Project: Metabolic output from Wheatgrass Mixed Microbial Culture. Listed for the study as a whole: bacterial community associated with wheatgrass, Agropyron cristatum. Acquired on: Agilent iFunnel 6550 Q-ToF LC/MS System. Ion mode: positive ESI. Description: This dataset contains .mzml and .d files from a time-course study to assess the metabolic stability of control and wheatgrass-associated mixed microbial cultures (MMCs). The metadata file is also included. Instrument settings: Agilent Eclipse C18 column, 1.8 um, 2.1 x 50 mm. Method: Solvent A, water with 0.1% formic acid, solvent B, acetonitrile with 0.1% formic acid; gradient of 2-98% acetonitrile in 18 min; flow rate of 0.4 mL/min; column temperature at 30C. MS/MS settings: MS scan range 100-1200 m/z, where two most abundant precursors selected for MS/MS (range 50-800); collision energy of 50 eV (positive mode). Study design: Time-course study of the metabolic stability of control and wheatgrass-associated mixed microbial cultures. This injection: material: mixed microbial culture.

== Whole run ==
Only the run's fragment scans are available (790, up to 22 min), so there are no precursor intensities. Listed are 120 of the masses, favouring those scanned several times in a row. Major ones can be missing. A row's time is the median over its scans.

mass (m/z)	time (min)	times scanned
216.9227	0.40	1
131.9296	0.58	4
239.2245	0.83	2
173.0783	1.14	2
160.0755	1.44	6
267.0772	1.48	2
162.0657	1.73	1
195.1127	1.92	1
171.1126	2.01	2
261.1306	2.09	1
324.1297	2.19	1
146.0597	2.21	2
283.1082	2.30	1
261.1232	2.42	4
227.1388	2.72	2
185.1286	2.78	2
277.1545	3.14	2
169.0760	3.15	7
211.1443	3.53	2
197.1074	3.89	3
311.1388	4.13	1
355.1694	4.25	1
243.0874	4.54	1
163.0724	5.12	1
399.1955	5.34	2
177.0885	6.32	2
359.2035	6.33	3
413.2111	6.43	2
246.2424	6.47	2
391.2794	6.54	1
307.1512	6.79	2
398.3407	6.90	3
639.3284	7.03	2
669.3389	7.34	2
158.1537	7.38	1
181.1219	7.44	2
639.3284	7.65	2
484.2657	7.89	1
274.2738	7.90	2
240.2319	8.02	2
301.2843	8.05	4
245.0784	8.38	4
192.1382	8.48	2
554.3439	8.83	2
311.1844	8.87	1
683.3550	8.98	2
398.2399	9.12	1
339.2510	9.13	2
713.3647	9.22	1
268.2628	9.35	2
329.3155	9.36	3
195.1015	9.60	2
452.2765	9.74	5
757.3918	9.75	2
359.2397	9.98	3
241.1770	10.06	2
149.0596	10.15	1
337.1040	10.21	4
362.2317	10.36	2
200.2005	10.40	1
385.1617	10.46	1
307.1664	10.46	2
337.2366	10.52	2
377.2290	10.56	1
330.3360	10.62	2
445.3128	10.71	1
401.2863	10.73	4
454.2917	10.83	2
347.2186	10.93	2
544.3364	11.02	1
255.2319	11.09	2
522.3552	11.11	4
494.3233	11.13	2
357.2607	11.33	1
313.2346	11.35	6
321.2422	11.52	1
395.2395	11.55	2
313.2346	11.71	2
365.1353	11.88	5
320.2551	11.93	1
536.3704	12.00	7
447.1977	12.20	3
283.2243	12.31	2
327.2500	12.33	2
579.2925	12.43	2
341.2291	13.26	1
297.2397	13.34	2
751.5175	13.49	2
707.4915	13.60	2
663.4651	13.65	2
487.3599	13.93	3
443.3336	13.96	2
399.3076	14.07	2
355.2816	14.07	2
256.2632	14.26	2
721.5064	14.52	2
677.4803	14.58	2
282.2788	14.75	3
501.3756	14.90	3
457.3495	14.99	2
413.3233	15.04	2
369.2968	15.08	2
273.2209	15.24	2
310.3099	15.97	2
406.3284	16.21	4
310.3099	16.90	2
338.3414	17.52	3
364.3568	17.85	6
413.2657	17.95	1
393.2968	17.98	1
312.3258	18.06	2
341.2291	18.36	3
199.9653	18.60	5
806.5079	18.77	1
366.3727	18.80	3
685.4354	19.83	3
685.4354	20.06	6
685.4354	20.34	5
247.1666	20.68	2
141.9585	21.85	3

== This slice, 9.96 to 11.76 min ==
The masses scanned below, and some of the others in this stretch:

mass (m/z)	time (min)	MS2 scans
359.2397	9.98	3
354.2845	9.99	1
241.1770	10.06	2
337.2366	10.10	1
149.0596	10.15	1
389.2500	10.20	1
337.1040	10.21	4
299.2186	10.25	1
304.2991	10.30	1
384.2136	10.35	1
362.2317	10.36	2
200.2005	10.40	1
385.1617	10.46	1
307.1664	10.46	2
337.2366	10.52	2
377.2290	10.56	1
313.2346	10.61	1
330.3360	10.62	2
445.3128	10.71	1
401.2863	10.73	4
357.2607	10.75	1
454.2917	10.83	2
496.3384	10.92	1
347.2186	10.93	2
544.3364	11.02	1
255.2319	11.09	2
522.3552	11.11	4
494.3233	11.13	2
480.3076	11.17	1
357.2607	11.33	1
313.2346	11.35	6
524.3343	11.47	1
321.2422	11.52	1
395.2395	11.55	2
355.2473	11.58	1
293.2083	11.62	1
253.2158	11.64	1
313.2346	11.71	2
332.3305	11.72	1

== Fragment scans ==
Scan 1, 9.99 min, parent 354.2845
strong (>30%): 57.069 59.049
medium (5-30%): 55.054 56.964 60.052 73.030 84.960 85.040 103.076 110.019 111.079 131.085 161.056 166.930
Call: Best ion formula, uncertain: C17H40NO6+. Confidence 0.59.
Peak formulas, by exact mass: 131.085 = C10H11+; 111.079 = C7H11O+; 103.076 = C5H11O2+; 59.049 = C3H7O+; 57.069 = C4H9+; 55.054 = C4H7+

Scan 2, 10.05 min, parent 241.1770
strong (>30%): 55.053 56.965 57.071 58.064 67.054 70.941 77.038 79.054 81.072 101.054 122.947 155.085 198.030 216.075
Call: No annotation.

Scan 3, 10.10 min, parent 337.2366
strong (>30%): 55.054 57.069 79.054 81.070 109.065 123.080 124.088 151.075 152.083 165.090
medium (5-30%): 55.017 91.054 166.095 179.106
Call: Likely formula C20H32O4 ([M+H]+, ion C20H33O4+). Confidence 0.93.
Peak formulas, by exact mass: 179.106 = C11H15O2+; 165.090 = C10H13O2+; 152.083 = C9H12O2+•; 151.075 = C9H11O2+; 123.080 = C8H11O+; 109.065 = C7H9O+; 91.054 = C7H7+; 81.070 = C6H9+; 79.054 = C6H7+; 57.069 = C4H9+; 55.054 = C4H7+; 55.017 = C3H3O+

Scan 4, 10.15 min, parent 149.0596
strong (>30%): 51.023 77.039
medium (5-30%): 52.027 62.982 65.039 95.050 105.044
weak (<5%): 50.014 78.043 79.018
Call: Best ion formula, uncertain: C9H9O2+. The call may need more than this one scan. Confidence 0.84.
Peak formulas, by exact mass: 79.018 = C5H3O+ (loss of C4H6O); 77.039 = C6H5+ (loss of C3H4O2); 65.039 = C5H5+ (loss of C4H4O2); 51.023 = C4H3+ (loss of C5H6O2)
Ranked candidates: 2-Hydroxyethyl benzoate, O=C(OCCO)c1ccccc1 as [M+H-H2O]+: 0.28; 2-phenyl-1,3-dioxolan-2-ol, OC1(c2ccccc2)OCCO1 as [M+H-H2O]+: 0.05; Vinyl benzoate, C=COC(=O)c1ccccc1 as [M+H]+: 0.04; Cinnamic acid, O=C(O)C=Cc1ccccc1 as [M+H]+: 0.03; other: 0.60

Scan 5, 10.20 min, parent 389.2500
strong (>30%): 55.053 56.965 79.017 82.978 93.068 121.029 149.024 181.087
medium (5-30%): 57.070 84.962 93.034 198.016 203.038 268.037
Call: Low-mass fragments fit 57.070 C4H9+.

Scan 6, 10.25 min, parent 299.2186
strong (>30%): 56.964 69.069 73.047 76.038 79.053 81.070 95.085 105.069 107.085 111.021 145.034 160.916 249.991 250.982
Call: Low-mass fragments fit 95.085 C7H11+, 81.070 C6H9+, 79.053 C6H7+.

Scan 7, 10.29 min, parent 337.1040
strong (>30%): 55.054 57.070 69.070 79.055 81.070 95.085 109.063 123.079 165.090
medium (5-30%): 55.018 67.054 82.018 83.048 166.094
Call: Best ion formula, uncertain: C18H18NaO5+. The call may need more than this one scan. Confidence 0.72.
Peak formulas, by exact mass: 165.090 = C10H13O2+; 109.063 = C5H10NaO+; 95.085 = C7H11+; 81.070 = C6H9+; 79.055 = C6H7+; 69.070 = C5H9+; 67.054 = C5H7+; 57.070 = C4H9+; 55.054 = C4H7+; 55.018 = C3H3O+

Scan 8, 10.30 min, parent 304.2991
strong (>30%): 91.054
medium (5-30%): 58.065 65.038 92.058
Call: [M]+ of C21H38N; probably Benzododecinium, CCCCCCCCCCCC[N+](C)(C)Cc1ccccc1 or a near isomer. Confidence 0.87.
Peak formulas, by exact mass: 91.054 = C7H7+; 65.038 = C5H5+; 58.065 = C3H8N+

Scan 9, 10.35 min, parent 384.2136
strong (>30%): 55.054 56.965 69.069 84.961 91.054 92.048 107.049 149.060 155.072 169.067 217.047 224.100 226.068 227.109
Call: Best ion formula, uncertain: C21H31NNaO4+. Another ion of the same compound would help confirm this.

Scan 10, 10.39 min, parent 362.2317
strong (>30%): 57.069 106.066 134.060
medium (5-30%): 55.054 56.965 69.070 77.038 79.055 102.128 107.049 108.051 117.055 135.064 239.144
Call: Best ion formula, uncertain: C21H32NO4+. Confidence 0.83.
Peak formulas, by exact mass: 134.060 = C8H8NO+; 117.055 = C5H9O3+; 107.049 = C7H7O+; 106.066 = C7H8N+; 102.128 = C6H16N+; 79.055 = C6H7+; 77.038 = C6H5+; 69.070 = C5H9+; 57.069 = C4H9+; 55.054 = C4H7+

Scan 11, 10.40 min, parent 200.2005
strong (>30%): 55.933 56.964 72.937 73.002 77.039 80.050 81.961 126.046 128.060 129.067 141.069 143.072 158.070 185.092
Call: Unassigned.

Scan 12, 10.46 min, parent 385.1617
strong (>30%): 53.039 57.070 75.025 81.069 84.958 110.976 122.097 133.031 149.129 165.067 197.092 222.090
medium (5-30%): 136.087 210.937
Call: Low-mass fragments fit 122.097 C8H12N+, 81.069 C6H9+, 57.070 C4H9+, 53.039 C4H5+.

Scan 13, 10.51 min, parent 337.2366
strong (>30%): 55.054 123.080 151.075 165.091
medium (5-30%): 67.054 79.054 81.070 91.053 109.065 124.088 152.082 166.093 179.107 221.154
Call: Likely formula C20H32O4 ([M+H]+, ion C20H33O4+). Confidence 0.94.
Peak formulas, by exact mass: 221.154 = C14H21O2+; 179.107 = C11H15O2+; 165.091 = C10H13O2+; 152.082 = C9H12O2+•; 151.075 = C9H11O2+; 123.080 = C8H11O+; 109.065 = C7H9O+; 91.053 = C7H7+; 81.070 = C6H9+; 79.054 = C6H7+; 67.054 = C5H7+; 55.054 = C4H7+

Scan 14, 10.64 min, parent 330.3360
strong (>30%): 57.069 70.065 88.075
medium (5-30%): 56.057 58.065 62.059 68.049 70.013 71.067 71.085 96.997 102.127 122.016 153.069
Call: Composition C20H44NO2+; not identified further. Confidence 0.97.
Peak formulas, by exact mass: 71.085 = C5H11+; 57.069 = C4H9+

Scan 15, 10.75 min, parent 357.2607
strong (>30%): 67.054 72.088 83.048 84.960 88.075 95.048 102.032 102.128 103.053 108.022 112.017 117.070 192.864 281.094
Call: Low-mass fragments fit 117.070 C9H9+, 103.053 C8H7+, 102.128 C6H16N+, 67.054 C5H7+.

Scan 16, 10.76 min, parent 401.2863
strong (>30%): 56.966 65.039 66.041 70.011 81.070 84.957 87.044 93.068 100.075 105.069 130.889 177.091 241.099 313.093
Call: Low-mass fragments fit 105.069 C8H9+, 87.044 C4H7O2+, 81.070 C6H9+, 65.039 C5H5+.

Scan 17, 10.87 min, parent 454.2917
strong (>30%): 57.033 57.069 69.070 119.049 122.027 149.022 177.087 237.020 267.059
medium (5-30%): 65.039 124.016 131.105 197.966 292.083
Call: Composition C21H45NO7P+; not identified further. This scan alone may not settle the call.

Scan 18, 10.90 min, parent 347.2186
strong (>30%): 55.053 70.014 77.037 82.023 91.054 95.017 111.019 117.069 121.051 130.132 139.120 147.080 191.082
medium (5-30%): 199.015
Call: Low-mass fragments fit 121.051 C5H5N4+, 117.069 C9H9+, 111.019 C4H3N2O2+, 91.054 C7H7+. Commonly read as 91.054 (benzyl or tropylium), though other structures fit.

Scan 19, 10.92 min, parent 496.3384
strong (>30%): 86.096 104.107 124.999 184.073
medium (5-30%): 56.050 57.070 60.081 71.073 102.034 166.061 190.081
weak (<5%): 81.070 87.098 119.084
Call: lysophosphatidylcholine; LPC 16:0; C24H50NO7P; [M+H]+.
Peak formulas, by exact mass: 184.073 = C5H15NO4P+; 124.999 = C2H6O4P+; 119.084 = C9H11+; 104.107 = C5H14NO+; 102.034 = C7H4N+; 86.096 = C5H12N+; 81.070 = C6H9+; 60.081 = C3H10N+; 57.070 = C4H9+; 56.050 = C3H6N+

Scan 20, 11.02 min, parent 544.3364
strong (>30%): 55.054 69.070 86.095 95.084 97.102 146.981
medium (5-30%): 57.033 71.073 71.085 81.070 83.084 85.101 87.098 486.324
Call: Lipid LPC 18:1 (C26H52NO7P, [M+Na]+); chains and positions are not fixed. Another ion of the same compound would help confirm this. Confidence 0.91.
Peak formulas, by exact mass: 146.981 = C2H5NaO4P+; 97.102 = C7H13+; 86.095 = C5H12N+; 85.101 = C6H13+; 81.070 = C6H9+; 71.085 = C5H11+; 69.070 = C5H9+; 57.033 = C3H5O+; 55.054 = C4H7+

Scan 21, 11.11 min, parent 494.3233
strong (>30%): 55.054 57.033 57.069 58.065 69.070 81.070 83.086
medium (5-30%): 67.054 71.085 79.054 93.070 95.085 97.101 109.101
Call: A weak lead: LPE 19:1, C24H48NO7P, [M+H]+. Confidence 0.58.
Peak formulas, by exact mass: 109.101 = C8H13+; 97.101 = C7H13+; 95.085 = C7H11+; 93.070 = C7H9+; 83.086 = C6H11+; 81.070 = C6H9+; 79.054 = C6H7+; 71.085 = C5H11+; 69.070 = C5H9+; 67.054 = C5H7+; 58.065 = C3H8N+; 57.069 = C4H9+; 57.033 = C3H5O+; 55.054 = C4H7+

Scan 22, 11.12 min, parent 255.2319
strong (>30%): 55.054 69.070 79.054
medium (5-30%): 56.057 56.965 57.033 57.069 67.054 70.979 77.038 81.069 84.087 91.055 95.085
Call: Likely formula C16H30O2 ([M+H]+, ion C16H31O2+). Confidence 0.76.
Peak formulas, by exact mass: 95.085 = C7H11+; 91.055 = C7H7+; 81.069 = C6H9+; 79.054 = C6H7+; 77.038 = C6H5+; 69.070 = C5H9+; 67.054 = C5H7+; 57.069 = C4H9+; 57.033 = C3H5O+; 55.054 = C4H7+

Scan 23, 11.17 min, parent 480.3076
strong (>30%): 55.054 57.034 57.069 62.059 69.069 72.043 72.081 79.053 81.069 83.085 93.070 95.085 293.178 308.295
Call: Likely formula C23H46NO7P ([M+H]+, ion C23H47NO7P+). Confidence 0.82.
Peak formulas, by exact mass: 308.295 = C20H38NO+; 95.085 = C7H11+; 93.070 = C7H9+; 83.085 = C6H11+; 81.069 = C6H9+; 72.081 = C4H10N+; 72.043 = C3H6NO+; 69.069 = C5H9+; 62.059 = C2H8NO+; 57.069 = C4H9+; 57.034 = C3H5O+; 55.054 = C4H7+

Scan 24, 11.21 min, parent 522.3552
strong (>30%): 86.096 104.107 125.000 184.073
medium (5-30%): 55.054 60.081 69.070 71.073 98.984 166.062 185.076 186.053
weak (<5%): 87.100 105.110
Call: Fragments are those of a lysophosphatidylcholine. Mass fits LPC 18:1, C26H52NO7P, as [M+H]+.
Peak formulas, by exact mass: 186.053 = C4H13NO5P+; 184.073 = C5H15NO4P+; 166.062 = C5H13NO3P+; 125.000 = C2H6O4P+; 104.107 = C5H14NO+; 98.984 = H4O4P+; 86.096 = C5H12N+; 69.070 = C5H9+; 60.081 = C3H10N+; 55.054 = C4H7+

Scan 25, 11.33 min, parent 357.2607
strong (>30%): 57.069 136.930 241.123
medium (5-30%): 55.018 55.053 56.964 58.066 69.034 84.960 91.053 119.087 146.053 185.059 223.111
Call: Low-mass fragments fit 69.034 C4H5O+, 57.069 C4H9+, 55.053 C4H7+, 55.018 C3H3O+.

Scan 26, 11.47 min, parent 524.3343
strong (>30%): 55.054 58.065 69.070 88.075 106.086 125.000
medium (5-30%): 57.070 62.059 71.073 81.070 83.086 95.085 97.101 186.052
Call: Composition C25H51NO8P+; not identified further. Confidence 0.98.
Peak formulas, by exact mass: 186.052 = C4H13NO5P+; 125.000 = C2H6O4P+; 106.086 = C4H12NO2+; 97.101 = C7H13+; 95.085 = C7H11+; 88.075 = C4H10NO+; 83.086 = C6H11+; 81.070 = C6H9+; 69.070 = C5H9+; 62.059 = C2H8NO+; 58.065 = C3H8N+; 57.070 = C4H9+; 55.054 = C4H7+

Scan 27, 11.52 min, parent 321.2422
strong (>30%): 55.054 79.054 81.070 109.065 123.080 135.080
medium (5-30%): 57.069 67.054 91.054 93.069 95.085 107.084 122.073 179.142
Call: Likely formula C20H32O3 ([M+H]+, ion C20H33O3+). Confidence 0.95.
Peak formulas, by exact mass: 179.142 = C12H19O+; 135.080 = C9H11O+; 123.080 = C8H11O+; 122.073 = C8H10O+•; 109.065 = C7H9O+; 107.084 = C8H11+; 95.085 = C7H11+; 93.069 = C7H9+; 91.054 = C7H7+; 81.070 = C6H9+; 79.054 = C6H7+; 67.054 = C5H7+; 57.069 = C4H9+; 55.054 = C4H7+

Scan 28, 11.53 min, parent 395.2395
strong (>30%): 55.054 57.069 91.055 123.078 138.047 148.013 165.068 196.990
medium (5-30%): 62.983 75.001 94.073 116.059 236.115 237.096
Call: Low-mass fragments fit 91.055 C7H7+, 57.069 C4H9+, 55.054 C4H7+. Commonly read as 91.055 (benzyl or tropylium), though other structures fit.

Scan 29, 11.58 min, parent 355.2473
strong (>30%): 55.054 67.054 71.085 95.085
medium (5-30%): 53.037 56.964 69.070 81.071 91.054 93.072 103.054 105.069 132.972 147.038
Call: Composition C20H35O5+; not identified further. Confidence 0.97.
Peak formulas, by exact mass: 103.054 = C8H7+; 95.085 = C7H11+; 91.054 = C7H7+; 81.071 = C6H9+; 71.085 = C5H11+; 69.070 = C5H9+; 67.054 = C5H7+; 55.054 = C4H7+

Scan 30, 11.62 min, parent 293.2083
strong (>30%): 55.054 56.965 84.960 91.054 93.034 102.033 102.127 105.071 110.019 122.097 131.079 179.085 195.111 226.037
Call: Low-mass fragments fit 102.127 C6H16N+, 93.034 C6H5O+, 91.054 C7H7+, 55.054 C4H7+. Commonly read as 91.054 (benzyl or tropylium), though other structures fit.

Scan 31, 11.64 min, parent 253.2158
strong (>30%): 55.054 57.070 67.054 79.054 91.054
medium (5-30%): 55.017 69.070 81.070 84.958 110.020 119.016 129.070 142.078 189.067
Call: Composition C16H29O2+; not identified further. Confidence 0.95.
Peak formulas, by exact mass: 91.054 = C7H7+; 81.070 = C6H9+; 79.054 = C6H7+; 69.070 = C5H9+; 67.054 = C5H7+; 57.070 = C4H9+; 55.054 = C4H7+; 55.017 = C3H3O+

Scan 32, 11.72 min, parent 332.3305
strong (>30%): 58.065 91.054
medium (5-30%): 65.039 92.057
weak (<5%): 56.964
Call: Tentatively Benzyl-dimethyl-tetradecylammonium, CCCCCCCCCCCCCC[N+](C)(C)Cc1ccccc1 or a related isomer (C23H42N, [M]+). Confidence 0.54.
Peak formulas, by exact mass: 91.054 = C7H7+; 65.039 = C5H5+; 58.065 = C3H8N+

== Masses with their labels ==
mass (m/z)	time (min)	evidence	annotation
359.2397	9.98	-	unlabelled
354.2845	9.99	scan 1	tentatively C17H40NO6+
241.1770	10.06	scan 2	unlabelled
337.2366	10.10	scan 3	probably C20H32O4 [M+H]+
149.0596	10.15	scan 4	tentatively C9H9O2+
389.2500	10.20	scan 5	unlabelled
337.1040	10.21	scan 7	tentatively C18H18NaO5+
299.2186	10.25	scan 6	unlabelled
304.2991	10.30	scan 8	likely Benzododecinium or an isomer, C21H38N [M]+, usually a lab contaminant
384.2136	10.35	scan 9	tentatively C21H31NNaO4+
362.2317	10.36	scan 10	tentatively C21H32NO4+
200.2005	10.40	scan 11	unlabelled
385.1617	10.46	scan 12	unlabelled
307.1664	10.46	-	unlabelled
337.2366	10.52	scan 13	probably C20H32O4 [M+H]+
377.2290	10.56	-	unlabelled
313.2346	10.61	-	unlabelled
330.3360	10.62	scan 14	C20H44NO2+
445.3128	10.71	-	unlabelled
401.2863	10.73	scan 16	unlabelled
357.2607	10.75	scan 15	unlabelled
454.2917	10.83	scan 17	probably C21H45NO7P+
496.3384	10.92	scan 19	LPC 16:0, C24H50NO7P [M+H]+
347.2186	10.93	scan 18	unlabelled
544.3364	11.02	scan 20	likely LPC 18:1, C26H52NO7P [M+Na]+
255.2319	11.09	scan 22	probably C16H30O2 [M+H]+
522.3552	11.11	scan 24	LPC 18:1, C26H52NO7P [M+H]+
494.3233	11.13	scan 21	tentatively LPE 19:1, C24H48NO7P [M+H]+
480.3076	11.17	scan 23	probably C23H46NO7P [M+H]+
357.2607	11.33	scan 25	unlabelled
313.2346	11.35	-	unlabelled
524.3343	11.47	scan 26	C25H51NO8P+
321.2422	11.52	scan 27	probably C20H32O3 [M+H]+
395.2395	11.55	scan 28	unlabelled
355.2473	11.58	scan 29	C20H35O5+
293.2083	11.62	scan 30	unlabelled
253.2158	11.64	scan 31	C16H29O2+
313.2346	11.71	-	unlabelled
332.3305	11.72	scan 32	tentatively Benzyl-dimethyl-tetradecylammonium or an isomer, C23H42N [M]+, usually a lab contaminant